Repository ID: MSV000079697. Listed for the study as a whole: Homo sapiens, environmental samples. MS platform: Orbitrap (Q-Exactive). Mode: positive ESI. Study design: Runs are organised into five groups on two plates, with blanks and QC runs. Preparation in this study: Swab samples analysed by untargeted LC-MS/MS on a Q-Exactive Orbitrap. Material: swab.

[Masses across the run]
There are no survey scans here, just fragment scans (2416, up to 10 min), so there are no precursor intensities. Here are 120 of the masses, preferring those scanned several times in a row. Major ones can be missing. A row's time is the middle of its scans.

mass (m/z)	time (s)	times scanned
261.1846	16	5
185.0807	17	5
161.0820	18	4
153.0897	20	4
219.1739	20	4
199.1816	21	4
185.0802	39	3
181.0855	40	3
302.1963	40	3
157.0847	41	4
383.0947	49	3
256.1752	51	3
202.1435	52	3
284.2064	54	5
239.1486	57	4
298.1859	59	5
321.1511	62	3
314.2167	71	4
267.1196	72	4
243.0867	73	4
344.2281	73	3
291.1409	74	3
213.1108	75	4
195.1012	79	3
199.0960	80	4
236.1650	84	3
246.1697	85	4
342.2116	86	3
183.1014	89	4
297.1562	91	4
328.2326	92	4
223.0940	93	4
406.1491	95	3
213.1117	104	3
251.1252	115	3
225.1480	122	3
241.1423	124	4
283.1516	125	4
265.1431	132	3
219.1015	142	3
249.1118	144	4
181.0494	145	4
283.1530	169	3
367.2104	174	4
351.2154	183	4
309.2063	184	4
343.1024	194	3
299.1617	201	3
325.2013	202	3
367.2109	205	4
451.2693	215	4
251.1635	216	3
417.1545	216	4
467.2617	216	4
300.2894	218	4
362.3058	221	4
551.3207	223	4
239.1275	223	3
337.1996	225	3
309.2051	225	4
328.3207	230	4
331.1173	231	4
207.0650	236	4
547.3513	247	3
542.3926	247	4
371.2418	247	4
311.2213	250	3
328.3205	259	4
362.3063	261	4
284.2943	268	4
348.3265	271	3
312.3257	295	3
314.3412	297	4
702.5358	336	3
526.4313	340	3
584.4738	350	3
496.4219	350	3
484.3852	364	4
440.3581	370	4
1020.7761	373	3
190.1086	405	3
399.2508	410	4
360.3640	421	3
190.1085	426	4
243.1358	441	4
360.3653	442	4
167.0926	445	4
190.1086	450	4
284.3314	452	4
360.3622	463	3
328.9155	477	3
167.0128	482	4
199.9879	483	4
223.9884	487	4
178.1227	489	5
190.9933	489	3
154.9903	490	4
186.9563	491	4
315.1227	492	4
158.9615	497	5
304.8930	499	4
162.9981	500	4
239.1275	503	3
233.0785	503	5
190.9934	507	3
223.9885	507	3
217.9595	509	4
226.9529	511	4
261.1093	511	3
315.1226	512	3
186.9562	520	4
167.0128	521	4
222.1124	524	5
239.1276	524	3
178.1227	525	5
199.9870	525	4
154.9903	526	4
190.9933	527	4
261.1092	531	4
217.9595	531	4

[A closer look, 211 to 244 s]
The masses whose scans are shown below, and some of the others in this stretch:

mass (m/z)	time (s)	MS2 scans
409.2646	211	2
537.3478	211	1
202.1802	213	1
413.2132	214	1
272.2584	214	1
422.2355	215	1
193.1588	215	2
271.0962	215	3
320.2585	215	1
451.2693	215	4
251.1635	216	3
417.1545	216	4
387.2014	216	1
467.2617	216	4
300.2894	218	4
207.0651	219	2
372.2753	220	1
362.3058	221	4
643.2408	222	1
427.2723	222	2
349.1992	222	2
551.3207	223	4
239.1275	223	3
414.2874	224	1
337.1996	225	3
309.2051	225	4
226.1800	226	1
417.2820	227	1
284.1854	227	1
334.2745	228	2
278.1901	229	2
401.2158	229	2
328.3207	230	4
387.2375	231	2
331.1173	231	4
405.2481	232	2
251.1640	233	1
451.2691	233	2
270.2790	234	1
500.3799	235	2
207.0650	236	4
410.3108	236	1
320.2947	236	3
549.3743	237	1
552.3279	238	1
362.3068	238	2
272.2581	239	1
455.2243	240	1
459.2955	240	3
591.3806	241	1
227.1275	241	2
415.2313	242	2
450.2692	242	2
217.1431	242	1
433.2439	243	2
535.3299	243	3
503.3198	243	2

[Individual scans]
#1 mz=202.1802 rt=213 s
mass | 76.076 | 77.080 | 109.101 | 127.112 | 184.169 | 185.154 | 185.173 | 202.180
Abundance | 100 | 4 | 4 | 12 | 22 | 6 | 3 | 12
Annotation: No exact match. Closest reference: Lauric isopropanolamide, CCCCCCCCCCCC(=O)NCC(C)O ([M+H]+ 258.2428), shifted by -56.0626 (-C4H8). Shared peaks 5, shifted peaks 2. So [M+H]+ of C11H23NO2. Most simply C4H8 fewer (shorter chain), position undetermined. The link is tentative.
Peak assignments:
- 202.180 = C11H24NO2+ precursor
- 185.154 = C11H21O2+ loss of NH3
- 184.169 = C11H22NO+ loss of H2O
- 127.112 = C8H15O+ loss of C3H9NO
- 109.101 = C8H13+
- 76.076 = C3H10NO+ loss of C8H14O

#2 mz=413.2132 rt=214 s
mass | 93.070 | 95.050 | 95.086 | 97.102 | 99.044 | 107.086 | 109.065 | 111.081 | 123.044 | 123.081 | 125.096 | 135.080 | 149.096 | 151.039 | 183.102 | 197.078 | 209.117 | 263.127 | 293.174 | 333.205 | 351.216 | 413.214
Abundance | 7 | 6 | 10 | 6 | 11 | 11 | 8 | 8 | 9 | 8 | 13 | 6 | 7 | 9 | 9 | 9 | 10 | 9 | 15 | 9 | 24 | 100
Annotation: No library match. No formula scored well. By mass alone: 111.081 C7H11O+, 109.065 C7H9O+, 107.086 C8H11+, 99.044 C5H7O2+, 97.102 C7H13+, 95.086 C7H11+, 95.050 C6H7O+, 93.070 C7H9+.

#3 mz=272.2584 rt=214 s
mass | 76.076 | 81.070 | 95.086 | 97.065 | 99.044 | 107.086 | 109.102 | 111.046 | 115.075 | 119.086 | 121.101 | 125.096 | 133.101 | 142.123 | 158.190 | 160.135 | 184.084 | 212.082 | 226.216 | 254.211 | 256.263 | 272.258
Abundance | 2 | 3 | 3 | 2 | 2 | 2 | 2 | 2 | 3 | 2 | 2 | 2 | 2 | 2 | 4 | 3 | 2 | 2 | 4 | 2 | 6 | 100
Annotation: Composition C16H34NO2+; not identified further.
Peak assignments:
- 272.258 = C16H34NO2+ precursor
- 226.216 = C14H28NO+ loss of C2H6O
- 158.190 = C10H24N+ loss of C6H10O2
- 142.123 = C8H16NO+ loss of C8H18O
- 125.096 = C8H13O+
- 121.101 = C9H13+
- 119.086 = C9H11+
- 115.075 = C6H11O2+ loss of C10H23N
- 109.102 = C8H13+
- 107.086 = C8H11+
- 99.044 = C5H7O2+
- 97.065 = C6H9O+
- 95.086 = C7H11+
- 81.070 = C6H9+
- 76.076 = C3H10NO+ loss of C13H24O

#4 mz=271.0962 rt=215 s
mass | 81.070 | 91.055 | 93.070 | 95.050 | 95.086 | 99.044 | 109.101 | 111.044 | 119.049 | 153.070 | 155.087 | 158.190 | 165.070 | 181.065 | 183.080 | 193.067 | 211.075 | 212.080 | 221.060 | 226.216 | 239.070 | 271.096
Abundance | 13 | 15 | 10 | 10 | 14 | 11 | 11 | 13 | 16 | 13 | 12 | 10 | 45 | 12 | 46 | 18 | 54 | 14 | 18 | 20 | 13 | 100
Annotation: Likely formula C16H14O4 ([M+H]+, ion C16H15O4+). Likely class: Stilbenes.
Peak assignments:
- 271.096 = C16H15O4+ precursor
- 239.070 = C15H11O3+ loss of CH4O
- 221.060 = C15H9O2+
- 211.075 = C14H11O2+ loss of C2H4O2
- 183.080 = C13H11O+ loss of C3H4O3
- 181.065 = C13H9O+ loss of C3H6O3
- 165.070 = C13H9+ loss of C3H6O4
- 153.070 = C12H9+ loss of C4H6O4
- 119.049 = C8H7O+ loss of C8H8O3
- 111.044 = C6H7O2+ loss of C10H8O2
- 99.044 = C5H7O2+ loss of C11H8O2
- 95.050 = C6H7O+ loss of C10H8O3
- 93.070 = C7H9+ loss of C9H6O4
- 91.055 = C7H7+ loss of C9H8O4
- 81.070 = C6H9+ loss of C10H6O4
Structure candidates for C16H14O4 [M+H]+, most likely first:
- COc1cc(C=Cc2ccc(O)c(C=O)c2)ccc1O: 0.12
- COc1cc(C=Cc2ccc(O)cc2)cc(C=O)c1O (in silico): 0.05
- other: 0.83

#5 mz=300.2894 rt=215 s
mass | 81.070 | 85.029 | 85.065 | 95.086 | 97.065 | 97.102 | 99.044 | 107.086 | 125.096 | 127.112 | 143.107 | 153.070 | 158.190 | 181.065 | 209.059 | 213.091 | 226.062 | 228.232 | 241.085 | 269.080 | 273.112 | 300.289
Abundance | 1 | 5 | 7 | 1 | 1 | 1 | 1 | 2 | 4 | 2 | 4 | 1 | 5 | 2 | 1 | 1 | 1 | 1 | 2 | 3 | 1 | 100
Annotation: Composition C18H38NO2+; not identified further.
Peak assignments:
- 300.289 = C18H38NO2+ precursor
- 228.232 = C14H30NO+ loss of C4H8O
- 158.190 = C10H24N+ loss of C8H14O2
- 143.107 = C8H15O2+ loss of C10H23N
- 127.112 = C8H15O+ loss of C10H23NO
- 125.096 = C8H13O+
- 107.086 = C8H11+
- 99.044 = C5H7O2+
- 97.102 = C7H13+
- 97.065 = C6H9O+
- 95.086 = C7H11+
- 85.065 = C5H9O+
- 85.029 = C4H5O2+
- 81.070 = C6H9+

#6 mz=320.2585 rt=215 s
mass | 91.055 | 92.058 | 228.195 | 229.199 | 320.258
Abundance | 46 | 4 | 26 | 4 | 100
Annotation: Likely formula C20H34NO2 ([M]+, ion C20H34NO2+).
Peak assignments:
- 320.258 = C20H34NO2+ precursor
- 228.195 = C13H26NO2+ loss of C7H8
- 91.055 = C7H7+
Structure candidates for C20H34NO2 [M]+, most likely first:
- C[N+](C)(CCCCCCCCCCC(=O)O)Cc1ccccc1 (in silico): 0.21
- other: 0.79

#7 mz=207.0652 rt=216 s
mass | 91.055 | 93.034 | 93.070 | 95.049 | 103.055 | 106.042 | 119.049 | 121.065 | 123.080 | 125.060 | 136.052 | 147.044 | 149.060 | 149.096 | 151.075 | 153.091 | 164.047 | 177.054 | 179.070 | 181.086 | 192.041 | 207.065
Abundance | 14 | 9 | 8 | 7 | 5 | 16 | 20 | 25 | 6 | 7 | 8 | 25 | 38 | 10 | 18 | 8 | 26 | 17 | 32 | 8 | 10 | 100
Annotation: Composition C11H11O4+; not identified further.
Peak assignments:
- 207.065 = C11H11O4+ precursor
- 192.041 = C10H8O4+•
- 179.070 = C10H11O3+ loss of CO
- 177.054 = C10H9O3+ loss of CH2O
- 164.047 = C9H8O3+•
- 151.075 = C9H11O2+ loss of C2O2
- 149.060 = C9H9O2+ loss of C2H2O2
- 147.044 = C9H7O2+ loss of C2H4O2
- 136.052 = C8H8O2+•
- 125.060 = C7H9O2+ loss of C4H2O2
- 123.080 = C8H11O+ loss of C3O3
- 121.065 = C8H9O+ loss of C3H2O3
- 119.049 = C8H7O+ loss of C3H4O3
- 106.042 = C7H6O+•
- 103.055 = C8H7+ loss of C3H4O4
- 95.049 = C6H7O+ loss of C5H4O3
- 93.070 = C7H9+ loss of C4H2O4
- 93.034 = C6H5O+ loss of C5H6O3
- 91.055 = C7H7+ loss of C4H4O4

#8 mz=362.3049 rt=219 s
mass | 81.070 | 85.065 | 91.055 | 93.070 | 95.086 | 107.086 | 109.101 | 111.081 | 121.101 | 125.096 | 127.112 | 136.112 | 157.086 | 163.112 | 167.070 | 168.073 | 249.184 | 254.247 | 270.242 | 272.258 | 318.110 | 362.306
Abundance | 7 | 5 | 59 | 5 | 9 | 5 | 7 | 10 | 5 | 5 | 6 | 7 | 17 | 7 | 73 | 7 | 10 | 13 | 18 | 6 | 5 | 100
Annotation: Best ion formula, uncertain: C23H40NO2+.
Peak assignments:
- 362.306 = C23H40NO2+ precursor
- 272.258 = C16H34NO2+ loss of C7H6
- 270.242 = C16H32NO2+ loss of C7H8
- 254.247 = C16H32NO+ loss of C7H8O
- 249.184 = C16H25O2+ loss of C7H15N
- 163.112 = C11H15O+ loss of C12H25NO
- 136.112 = C9H14N+
- 127.112 = C8H15O+
- 125.096 = C8H13O+
- 121.101 = C9H13+
- 111.081 = C7H11O+
- 109.101 = C8H13+
- 107.086 = C8H11+
- 95.086 = C7H11+
- 93.070 = C7H9+
- 91.055 = C7H7+
- 85.065 = C5H9O+
- 81.070 = C6H9+

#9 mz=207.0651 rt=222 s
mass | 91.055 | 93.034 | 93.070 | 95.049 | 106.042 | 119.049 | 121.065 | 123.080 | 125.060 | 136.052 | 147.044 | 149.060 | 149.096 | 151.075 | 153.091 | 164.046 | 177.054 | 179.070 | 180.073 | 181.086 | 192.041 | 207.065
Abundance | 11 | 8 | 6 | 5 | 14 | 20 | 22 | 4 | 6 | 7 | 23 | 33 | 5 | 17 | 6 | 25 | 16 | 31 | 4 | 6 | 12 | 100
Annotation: Composition C11H11O4+; not identified further.
Peak assignments:
- 207.065 = C11H11O4+ precursor
- 192.041 = C10H8O4+•
- 179.070 = C10H11O3+ loss of CO
- 177.054 = C10H9O3+ loss of CH2O
- 164.046 = C9H8O3+•
- 151.075 = C9H11O2+ loss of C2O2
- 149.060 = C9H9O2+ loss of C2H2O2
- 147.044 = C9H7O2+ loss of C2H4O2
- 136.052 = C8H8O2+•
- 125.060 = C7H9O2+ loss of C4H2O2
- 123.080 = C8H11O+ loss of C3O3
- 121.065 = C8H9O+ loss of C3H2O3
- 119.049 = C8H7O+ loss of C3H4O3
- 106.042 = C7H6O+•
- 95.049 = C6H7O+ loss of C5H4O3
- 93.070 = C7H9+ loss of C4H2O4
- 93.034 = C6H5O+ loss of C5H6O3
- 91.055 = C7H7+ loss of C4H4O4

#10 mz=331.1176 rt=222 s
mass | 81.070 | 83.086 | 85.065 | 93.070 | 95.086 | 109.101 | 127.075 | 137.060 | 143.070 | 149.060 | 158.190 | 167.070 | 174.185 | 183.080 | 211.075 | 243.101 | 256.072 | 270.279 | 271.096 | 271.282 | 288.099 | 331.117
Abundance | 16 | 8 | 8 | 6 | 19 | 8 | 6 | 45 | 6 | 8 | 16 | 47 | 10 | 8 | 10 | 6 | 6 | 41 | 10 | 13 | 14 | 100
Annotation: Composition C18H19O6+; not identified further.
Peak assignments:
- 331.117 = C18H19O6+ precursor
- 288.099 = C16H16O5+•
- 271.096 = C16H15O4+ loss of C2H4O2
- 256.072 = C15H12O4+•
- 243.101 = C15H15O3+ loss of C3H4O3
- 211.075 = C14H11O2+ loss of C4H8O4
- 183.080 = C13H11O+ loss of C5H8O5
- 167.070 = C9H11O3+ loss of C9H8O3
- 149.060 = C9H9O2+ loss of C9H10O4
- 143.070 = C7H11O3+ loss of C11H8O3
- 137.060 = C8H9O2+ loss of C10H10O4
- 127.075 = C7H11O2+
- 109.101 = C8H13+
- 95.086 = C7H11+
- 93.070 = C7H9+
- 85.065 = C5H9O+
- 83.086 = C6H11+
- 81.070 = C6H9+

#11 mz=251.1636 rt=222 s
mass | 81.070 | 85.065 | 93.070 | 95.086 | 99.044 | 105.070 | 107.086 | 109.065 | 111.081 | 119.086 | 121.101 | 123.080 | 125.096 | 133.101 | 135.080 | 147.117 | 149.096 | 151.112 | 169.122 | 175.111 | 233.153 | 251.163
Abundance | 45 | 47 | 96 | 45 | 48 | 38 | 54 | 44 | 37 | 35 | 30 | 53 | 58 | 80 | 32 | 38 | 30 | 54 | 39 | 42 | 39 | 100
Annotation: Composition C15H23O3+; not identified further.
Peak assignments:
- 251.163 = C15H23O3+ precursor
- 233.153 = C15H21O2+ loss of H2O
- 175.111 = C12H15O+ loss of C3H8O2
- 169.122 = C10H17O2+ loss of C5H6O
- 151.112 = C10H15O+ loss of C5H8O2
- 149.096 = C10H13O+ loss of C5H10O2
- 147.117 = C11H15+ loss of C4H8O3
- 135.080 = C9H11O+ loss of C6H12O2
- 125.096 = C8H13O+ loss of C7H10O2
- 123.080 = C8H11O+ loss of C7H12O2
- 121.101 = C9H13+ loss of C6H10O3
- 119.086 = C9H11+ loss of C6H12O3
- 111.081 = C7H11O+ loss of C8H12O2
- 109.065 = C7H9O+ loss of C8H14O2
- 107.086 = C8H11+ loss of C7H12O3
- 105.070 = C8H9+ loss of C7H14O3
- 99.044 = C5H7O2+ loss of C10H16O
- 95.086 = C7H11+ loss of C8H12O3
- 93.070 = C7H9+ loss of C8H14O3
- 85.065 = C5H9O+ loss of C10H14O2
- 81.070 = C6H9+ loss of C9H14O3

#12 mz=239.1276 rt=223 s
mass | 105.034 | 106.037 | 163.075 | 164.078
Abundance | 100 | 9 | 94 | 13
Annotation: Likely formula C13H18O4 ([M+H]+, ion C13H19O4+). Likely class: Benzene and substituted derivatives.
Peak assignments:
- 163.075 = C10H11O2+ loss of C3H8O2
- 105.034 = C7H5O+ loss of C6H14O3

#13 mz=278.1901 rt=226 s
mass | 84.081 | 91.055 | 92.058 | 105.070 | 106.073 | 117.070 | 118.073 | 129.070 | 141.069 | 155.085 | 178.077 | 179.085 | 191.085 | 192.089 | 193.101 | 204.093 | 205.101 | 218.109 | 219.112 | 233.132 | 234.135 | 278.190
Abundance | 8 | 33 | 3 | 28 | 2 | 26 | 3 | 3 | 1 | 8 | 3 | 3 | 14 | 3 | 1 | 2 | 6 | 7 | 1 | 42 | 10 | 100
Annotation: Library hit: Amitriptyline; C20H23N; [M+H]+; CN(C)CCC=C1c2ccccc2CCc2ccccc21. Compound class: Dibenzocycloheptenes.
Peak assignments:
- 278.190 = C20H24N+ precursor
- 233.132 = C18H17+ loss of C2H7N
- 218.109 = C17H14+•
- 205.101 = C16H13+ loss of C4H11N
- 193.101 = C15H13+ loss of C5H11N
- 191.085 = C15H11+ loss of C5H13N
- 179.085 = C14H11+ loss of C6H13N
- 155.085 = C12H11+ loss of C8H13N
- 141.069 = C11H9+ loss of C9H15N
- 129.070 = C10H9+ loss of C10H15N
- 117.070 = C9H9+ loss of C11H15N
- 105.070 = C8H9+ loss of C12H15N
- 91.055 = C7H7+ benzyl/tropylium
- 84.081 = C5H10N+ loss of C15H14

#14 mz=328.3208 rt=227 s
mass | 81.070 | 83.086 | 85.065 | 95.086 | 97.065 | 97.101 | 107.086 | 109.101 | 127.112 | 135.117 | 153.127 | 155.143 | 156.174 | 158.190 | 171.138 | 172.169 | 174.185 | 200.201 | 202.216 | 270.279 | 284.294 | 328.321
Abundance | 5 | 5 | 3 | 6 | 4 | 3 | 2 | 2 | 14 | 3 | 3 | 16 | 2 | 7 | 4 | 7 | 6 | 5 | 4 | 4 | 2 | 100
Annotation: Composition C20H42NO2+; not identified further.
Peak assignments:
- 328.321 = C20H42NO2+ precursor
- 284.294 = C18H38NO+ loss of C2H4O
- 270.279 = C17H36NO+ loss of C3H6O
- 202.216 = C12H28NO+ loss of C8H14O
- 200.201 = C12H26NO+ loss of C8H16O
- 174.185 = C10H24NO+ loss of C10H18O
- 172.169 = C10H22NO+ loss of C10H20O
- 171.138 = C10H19O2+ loss of C10H23N
- 158.190 = C10H24N+ loss of C10H18O2
- 156.174 = C10H22N+ loss of C10H20O2
- 155.143 = C10H19O+ loss of C10H23NO
- 153.127 = C10H17O+
- 135.117 = C10H15+
- 127.112 = C8H15O+
- 109.101 = C8H13+
- 107.086 = C8H11+
- 97.101 = C7H13+
- 97.065 = C6H9O+
- 95.086 = C7H11+
- 85.065 = C5H9O+
- 83.086 = C6H11+
- 81.070 = C6H9+

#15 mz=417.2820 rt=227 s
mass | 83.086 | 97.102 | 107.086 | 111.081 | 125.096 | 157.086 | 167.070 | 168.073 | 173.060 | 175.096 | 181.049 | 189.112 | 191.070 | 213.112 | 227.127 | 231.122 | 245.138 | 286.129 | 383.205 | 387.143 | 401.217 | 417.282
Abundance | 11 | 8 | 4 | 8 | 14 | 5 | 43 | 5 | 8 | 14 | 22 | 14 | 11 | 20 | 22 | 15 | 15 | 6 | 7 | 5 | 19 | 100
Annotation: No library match. No formula scored well. By mass alone: 107.086 C8H11+, 97.102 C7H13+, 83.086 C6H11+.

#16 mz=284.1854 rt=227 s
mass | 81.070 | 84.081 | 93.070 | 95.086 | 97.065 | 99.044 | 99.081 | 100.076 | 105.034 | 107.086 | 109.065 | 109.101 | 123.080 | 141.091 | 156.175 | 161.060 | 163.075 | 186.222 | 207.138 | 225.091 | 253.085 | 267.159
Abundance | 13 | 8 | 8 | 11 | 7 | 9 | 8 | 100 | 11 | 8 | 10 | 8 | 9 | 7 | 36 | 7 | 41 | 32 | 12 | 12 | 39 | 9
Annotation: Composition C15H26NO4+; not identified further.
Peak assignments:
- 267.159 = C15H23O4+ loss of NH3
- 207.138 = C13H19O2+ loss of C2H7NO2
- 156.175 = C10H22N+ loss of C5H4O4
- 141.091 = C8H13O2+ loss of C7H13NO2
- 123.080 = C8H11O+ loss of C7H15NO3
- 109.101 = C8H13+ loss of C7H13NO4
- 109.065 = C7H9O+ loss of C8H17NO3
- 107.086 = C8H11+ loss of C7H15NO4
- 105.034 = C7H5O+
- 99.081 = C6H11O+ loss of C9H15NO3
- 99.044 = C5H7O2+ loss of C10H19NO2
- 97.065 = C6H9O+ loss of C9H17NO3
- 95.086 = C7H11+ loss of C8H15NO4
- 93.070 = C7H9+ loss of C8H17NO4
- 81.070 = C6H9+

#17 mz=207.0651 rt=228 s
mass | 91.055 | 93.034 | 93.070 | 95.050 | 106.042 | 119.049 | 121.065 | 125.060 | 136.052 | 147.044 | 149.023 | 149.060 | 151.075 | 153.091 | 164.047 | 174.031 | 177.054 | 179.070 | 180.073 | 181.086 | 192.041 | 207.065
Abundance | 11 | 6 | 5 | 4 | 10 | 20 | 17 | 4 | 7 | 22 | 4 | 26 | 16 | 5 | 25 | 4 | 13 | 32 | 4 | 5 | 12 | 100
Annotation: Composition C11H11O4+; not identified further.
Peak assignments:
- 207.065 = C11H11O4+ precursor
- 192.041 = C10H8O4+•
- 179.070 = C10H11O3+ loss of CO
- 177.054 = C10H9O3+ loss of CH2O
- 174.031 = C10H6O3+•
- 164.047 = C9H8O3+•
- 151.075 = C9H11O2+ loss of C2O2
- 149.060 = C9H9O2+ loss of C2H2O2
- 149.023 = C8H5O3+ loss of C3H6O
- 147.044 = C9H7O2+ loss of C2H4O2
- 136.052 = C8H8O2+•
- 125.060 = C7H9O2+ loss of C4H2O2
- 121.065 = C8H9O+ loss of C3H2O3
- 119.049 = C8H7O+ loss of C3H4O3
- 106.042 = C7H6O+•
- 95.050 = C6H7O+ loss of C5H4O3
- 93.070 = C7H9+ loss of C4H2O4
- 93.034 = C6H5O+ loss of C5H6O3
- 91.055 = C7H7+ loss of C4H4O4

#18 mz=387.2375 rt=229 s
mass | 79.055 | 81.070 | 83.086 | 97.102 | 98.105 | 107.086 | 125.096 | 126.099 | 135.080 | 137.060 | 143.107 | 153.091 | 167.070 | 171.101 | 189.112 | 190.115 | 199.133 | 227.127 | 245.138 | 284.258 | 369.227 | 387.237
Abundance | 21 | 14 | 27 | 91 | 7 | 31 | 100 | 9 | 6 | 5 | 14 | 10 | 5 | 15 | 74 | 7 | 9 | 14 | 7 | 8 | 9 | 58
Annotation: Composition C20H35O7+; not identified further.
Peak assignments:
- 387.237 = C20H35O7+ precursor
- 369.227 = C20H33O6+ loss of H2O
- 245.138 = C12H21O5+ loss of C8H14O2
- 227.127 = C12H19O4+ loss of C8H16O3
- 199.133 = C11H19O3+ loss of C9H16O4
- 189.112 = C9H17O4+ loss of C11H18O3
- 171.101 = C9H15O3+
- 167.070 = C9H11O3+
- 153.091 = C9H13O2+
- 143.107 = C8H15O2+
- 137.060 = C8H9O2+
- 135.080 = C9H11O+
- 125.096 = C8H13O+
- 107.086 = C8H11+
- 97.102 = C7H13+
- 83.086 = C6H11+
- 81.070 = C6H9+
- 79.055 = C6H7+

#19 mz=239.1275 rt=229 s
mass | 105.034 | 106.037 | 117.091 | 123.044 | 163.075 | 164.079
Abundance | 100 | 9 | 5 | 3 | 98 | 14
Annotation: Likely formula C13H18O4 ([M+H]+, ion C13H19O4+). Likely class: Benzene and substituted derivatives.
Peak assignments:
- 163.075 = C10H11O2+ loss of C3H8O2
- 117.091 = C6H13O2+ loss of C7H6O2
- 105.034 = C7H5O+ loss of C6H14O3

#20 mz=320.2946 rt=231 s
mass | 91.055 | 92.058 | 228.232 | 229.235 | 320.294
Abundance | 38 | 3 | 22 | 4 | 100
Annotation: Likely formula C21H38NO ([M]+, ion C21H38NO+). Likely class: Benzene and substituted derivatives.
Peak assignments:
- 320.294 = C21H38NO+ precursor
- 228.232 = C14H30NO+ loss of C7H8
- 91.055 = C7H7+
Structure candidates for C21H38NO [M]+, most likely first:
- benzyl-(12-hydroxydodecyl)-dimethylazanium, C[N+](C)(CCCCCCCCCCCCO)Cc1ccccc1: 0.48
- benzyl-(2-hydroxydodecyl)-dimethylazanium, CCCCCCCCCCC(O)C[N+](C)(C)Cc1ccccc1: 0.12
- benzyl-(11-hydroxydodecyl)-dimethylazanium, CC(O)CCCCCCCCCC[N+](C)(C)Cc1ccccc1: 0.10
- other: 0.30

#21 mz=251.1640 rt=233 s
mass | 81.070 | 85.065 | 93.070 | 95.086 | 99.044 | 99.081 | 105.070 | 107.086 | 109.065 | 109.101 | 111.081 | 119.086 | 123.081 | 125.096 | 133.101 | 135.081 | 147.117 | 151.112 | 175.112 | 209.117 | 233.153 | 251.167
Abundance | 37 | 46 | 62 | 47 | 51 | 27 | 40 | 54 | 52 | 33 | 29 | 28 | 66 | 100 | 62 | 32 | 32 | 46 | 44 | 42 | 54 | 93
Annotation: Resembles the [M+H-2H2O]+ spectrum of 5-hydroxyculmorin (CC1(C)C(O)CCC2(C)C3C(O)CC2(C)C(O)C31, m/z 219.1743); the precursor differs by +O2. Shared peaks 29, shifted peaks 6. That gives C15H23O3+. The link is tentative.
Peak assignments:
- 251.167 = C15H23O3+ precursor
- 233.153 = C15H21O2+ loss of H2O
- 209.117 = C12H17O3+ loss of C3H6
- 147.117 = C11H15+ loss of C4H8O3
- 135.081 = C9H11O+ loss of C6H12O2
- 125.096 = C8H13O+ loss of C7H10O2
- 123.081 = C8H11O+ loss of C7H12O2
- 119.086 = C9H11+ loss of C6H12O3
- 111.081 = C7H11O+ loss of C8H12O2
- 109.101 = C8H13+ loss of C7H10O3
- 109.065 = C7H9O+ loss of C8H14O2
- 107.086 = C8H11+ loss of C7H12O3
- 105.070 = C8H9+ loss of C7H14O3
- 99.081 = C6H11O+ loss of C9H12O2
- 99.044 = C5H7O2+ loss of C10H16O
- 95.086 = C7H11+ loss of C8H12O3
- 93.070 = C7H9+ loss of C8H14O3
- 85.065 = C5H9O+ loss of C10H14O2
- 81.070 = C6H9+ loss of C9H14O3

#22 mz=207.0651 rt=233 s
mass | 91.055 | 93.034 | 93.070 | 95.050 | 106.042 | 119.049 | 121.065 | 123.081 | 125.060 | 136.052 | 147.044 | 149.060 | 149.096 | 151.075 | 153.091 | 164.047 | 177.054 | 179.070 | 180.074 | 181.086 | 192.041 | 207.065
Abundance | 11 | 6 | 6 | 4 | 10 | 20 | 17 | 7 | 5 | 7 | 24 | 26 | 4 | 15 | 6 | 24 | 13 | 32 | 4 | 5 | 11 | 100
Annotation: Composition C11H11O4+; not identified further.
Peak assignments:
- 207.065 = C11H11O4+ precursor
- 192.041 = C10H8O4+•
- 179.070 = C10H11O3+ loss of CO
- 177.054 = C10H9O3+ loss of CH2O
- 164.047 = C9H8O3+•
- 151.075 = C9H11O2+ loss of C2O2
- 149.060 = C9H9O2+ loss of C2H2O2
- 147.044 = C9H7O2+ loss of C2H4O2
- 136.052 = C8H8O2+•
- 125.060 = C7H9O2+ loss of C4H2O2
- 123.081 = C8H11O+ loss of C3O3
- 121.065 = C8H9O+ loss of C3H2O3
- 119.049 = C8H7O+ loss of C3H4O3
- 106.042 = C7H6O+•
- 95.050 = C6H7O+ loss of C5H4O3
- 93.070 = C7H9+ loss of C4H2O4
- 93.034 = C6H5O+ loss of C5H6O3
- 91.055 = C7H7+ loss of C4H4O4

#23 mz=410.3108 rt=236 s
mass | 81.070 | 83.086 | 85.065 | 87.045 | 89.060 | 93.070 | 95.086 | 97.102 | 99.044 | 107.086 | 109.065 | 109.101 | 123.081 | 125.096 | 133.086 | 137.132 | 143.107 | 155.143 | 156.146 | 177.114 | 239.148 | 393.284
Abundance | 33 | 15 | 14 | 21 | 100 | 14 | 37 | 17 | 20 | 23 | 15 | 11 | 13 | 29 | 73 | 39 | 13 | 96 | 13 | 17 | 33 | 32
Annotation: Best ion formula, uncertain: C20H44NO7+. Another ion of the same compound would help confirm this.
Peak assignments:
- 393.284 = C20H41O7+ loss of NH3
- 239.148 = C10H23O6+ loss of C10H21NO
- 177.114 = C11H15NO+•
- 155.143 = C10H19O+
- 143.107 = C8H15O2+
- 137.132 = C10H17+
- 125.096 = C8H13O+
- 123.081 = C8H11O+
- 109.101 = C8H13+
- 109.065 = C7H9O+
- 107.086 = C8H11+
- 99.044 = C5H7O2+
- 97.102 = C7H13+
- 95.086 = C7H11+
- 93.070 = C7H9+
- 89.060 = C4H9O2+
- 87.045 = C4H7O2+
- 85.065 = C5H9O+
- 83.086 = C6H11+
- 81.070 = C6H9+

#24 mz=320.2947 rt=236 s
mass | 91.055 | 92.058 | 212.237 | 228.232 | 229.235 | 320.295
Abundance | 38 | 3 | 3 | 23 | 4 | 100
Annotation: Likely formula C21H38NO ([M]+, ion C21H38NO+). Likely class: Benzene and substituted derivatives.
Peak assignments:
- 320.295 = C21H38NO+ precursor
- 228.232 = C14H30NO+ loss of C7H8
- 212.237 = C14H30N+ loss of C7H8O
- 91.055 = C7H7+
Structure candidates for C21H38NO [M]+, most likely first:
- benzyl-(12-hydroxydodecyl)-dimethylazanium, C[N+](C)(CCCCCCCCCCCCO)Cc1ccccc1: 0.48
- benzyl-(2-hydroxydodecyl)-dimethylazanium, CCCCCCCCCCC(O)C[N+](C)(C)Cc1ccccc1: 0.12
- benzyl-(11-hydroxydodecyl)-dimethylazanium, CC(O)CCCCCCCCCC[N+](C)(C)Cc1ccccc1: 0.10
- other: 0.30

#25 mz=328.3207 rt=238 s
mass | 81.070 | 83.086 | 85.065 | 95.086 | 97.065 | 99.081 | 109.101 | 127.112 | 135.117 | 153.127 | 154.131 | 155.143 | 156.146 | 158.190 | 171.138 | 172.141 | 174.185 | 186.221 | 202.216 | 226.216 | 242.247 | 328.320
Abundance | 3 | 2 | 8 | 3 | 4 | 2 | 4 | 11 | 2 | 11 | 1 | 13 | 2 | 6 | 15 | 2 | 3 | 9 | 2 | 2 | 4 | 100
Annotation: Composition C20H42NO2+; not identified further.
Peak assignments:
- 328.320 = C20H42NO2+ precursor
- 242.247 = C15H32NO+ loss of C5H10O
- 226.216 = C14H28NO+ loss of C6H14O
- 202.216 = C12H28NO+ loss of C8H14O
- 186.221 = C12H28N+ loss of C8H14O2
- 174.185 = C10H24NO+ loss of C10H18O
- 171.138 = C10H19O2+ loss of C10H23N
- 158.190 = C10H24N+ loss of C10H18O2
- 155.143 = C10H19O+ loss of C10H23NO
- 153.127 = C10H17O+
- 135.117 = C10H15+
- 127.112 = C8H15O+
- 109.101 = C8H13+
- 99.081 = C6H11O+
- 97.065 = C6H9O+
- 95.086 = C7H11+
- 85.065 = C5H9O+
- 83.086 = C6H11+
- 81.070 = C6H9+

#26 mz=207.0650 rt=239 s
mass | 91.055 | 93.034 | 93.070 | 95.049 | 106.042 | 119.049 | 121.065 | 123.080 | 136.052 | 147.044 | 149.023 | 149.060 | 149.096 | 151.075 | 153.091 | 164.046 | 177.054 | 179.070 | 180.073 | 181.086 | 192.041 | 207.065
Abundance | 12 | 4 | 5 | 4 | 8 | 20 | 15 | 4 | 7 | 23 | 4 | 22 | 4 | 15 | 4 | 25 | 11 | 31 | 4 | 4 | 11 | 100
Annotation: Composition C11H11O4+; not identified further.
Peak assignments:
- 207.065 = C11H11O4+ precursor
- 192.041 = C10H8O4+•
- 179.070 = C10H11O3+ loss of CO
- 177.054 = C10H9O3+ loss of CH2O
- 164.046 = C9H8O3+•
- 151.075 = C9H11O2+ loss of C2O2
- 149.060 = C9H9O2+ loss of C2H2O2
- 149.023 = C8H5O3+ loss of C3H6O
- 147.044 = C9H7O2+ loss of C2H4O2
- 136.052 = C8H8O2+•
- 123.080 = C8H11O+ loss of C3O3
- 121.065 = C8H9O+ loss of C3H2O3
- 119.049 = C8H7O+ loss of C3H4O3
- 106.042 = C7H6O+•
- 95.049 = C6H7O+ loss of C5H4O3
- 93.070 = C7H9+ loss of C4H2O4
- 93.034 = C6H5O+ loss of C5H6O3
- 91.055 = C7H7+ loss of C4H4O4
Structure candidates, most likely first:
- 4-(hydroxymethyl)-5,7-dimethoxy-3H-2-benzofuran-1-one, COc1cc(OC)c2c(c1CO)COC2=O as [M+H-H2O]+: 0.07
- 5,7-dimethoxy-1-benzofuran-2-carbaldehyde, COc1cc(OC)c2oc(C=O)cc2c1 as [M+H]+: 0.04
- other: 0.89

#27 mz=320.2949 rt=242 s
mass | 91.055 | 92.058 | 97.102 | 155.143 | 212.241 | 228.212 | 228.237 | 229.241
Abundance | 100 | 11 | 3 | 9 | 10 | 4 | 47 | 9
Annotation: Likely formula C21H38NO ([M]+, ion C21H38NO+). Likely class: Benzene and substituted derivatives.
Peak assignments:
- 155.143 = C10H19O+ loss of C11H19N
- 91.055 = C7H7+
Structure candidates for C21H38NO [M]+, most likely first:
- benzyl-(12-hydroxydodecyl)-dimethylazanium, C[N+](C)(CCCCCCCCCCCCO)Cc1ccccc1: 0.48
- benzyl-(2-hydroxydodecyl)-dimethylazanium, CCCCCCCCCCC(O)C[N+](C)(C)Cc1ccccc1: 0.12
- benzyl-(11-hydroxydodecyl)-dimethylazanium, CC(O)CCCCCCCCCC[N+](C)(C)Cc1ccccc1: 0.10
- other: 0.30

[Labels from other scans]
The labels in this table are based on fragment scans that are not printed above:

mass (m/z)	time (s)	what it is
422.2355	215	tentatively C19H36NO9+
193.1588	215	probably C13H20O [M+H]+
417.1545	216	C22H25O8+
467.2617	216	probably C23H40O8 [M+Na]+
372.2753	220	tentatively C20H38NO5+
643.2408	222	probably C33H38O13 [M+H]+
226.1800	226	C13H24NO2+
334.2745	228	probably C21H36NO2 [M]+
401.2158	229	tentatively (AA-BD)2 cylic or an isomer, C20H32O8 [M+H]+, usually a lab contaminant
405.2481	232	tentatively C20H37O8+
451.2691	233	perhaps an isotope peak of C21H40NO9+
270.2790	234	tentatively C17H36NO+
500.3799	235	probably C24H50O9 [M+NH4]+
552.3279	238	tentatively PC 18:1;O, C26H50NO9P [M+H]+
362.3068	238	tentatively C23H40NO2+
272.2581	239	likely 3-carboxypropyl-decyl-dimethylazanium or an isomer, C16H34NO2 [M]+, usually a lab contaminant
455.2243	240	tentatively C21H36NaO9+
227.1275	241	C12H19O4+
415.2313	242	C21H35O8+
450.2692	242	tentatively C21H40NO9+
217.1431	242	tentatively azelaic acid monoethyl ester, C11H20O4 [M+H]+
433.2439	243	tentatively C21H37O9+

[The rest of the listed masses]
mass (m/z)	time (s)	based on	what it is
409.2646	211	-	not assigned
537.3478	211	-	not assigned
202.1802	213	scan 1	probably C11H23NO2 [M+H]+
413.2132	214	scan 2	not assigned
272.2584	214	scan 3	C16H34NO2+
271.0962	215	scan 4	probably C16H14O4 [M+H]+
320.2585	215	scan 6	probably C20H34NO2 [M]+
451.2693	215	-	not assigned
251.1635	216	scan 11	C15H23O3+
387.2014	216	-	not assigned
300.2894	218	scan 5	C18H38NO2+
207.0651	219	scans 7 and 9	C11H11O4+
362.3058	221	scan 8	tentatively C23H40NO2+
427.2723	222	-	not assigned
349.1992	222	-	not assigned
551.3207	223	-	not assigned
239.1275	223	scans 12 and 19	probably C13H18O4 [M+H]+
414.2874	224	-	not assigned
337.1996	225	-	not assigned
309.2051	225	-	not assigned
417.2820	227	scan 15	not assigned
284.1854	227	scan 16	C15H26NO4+
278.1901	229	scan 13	putatively Amitriptyline, C20H23N [M+H]+
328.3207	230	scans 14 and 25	C20H42NO2+
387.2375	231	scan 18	C20H35O7+
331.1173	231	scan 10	C18H19O6+
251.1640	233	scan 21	C15H23O3+
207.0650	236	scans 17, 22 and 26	C11H11O4+
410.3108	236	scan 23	tentatively C20H44NO7+
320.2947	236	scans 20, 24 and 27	probably C21H38NO [M]+
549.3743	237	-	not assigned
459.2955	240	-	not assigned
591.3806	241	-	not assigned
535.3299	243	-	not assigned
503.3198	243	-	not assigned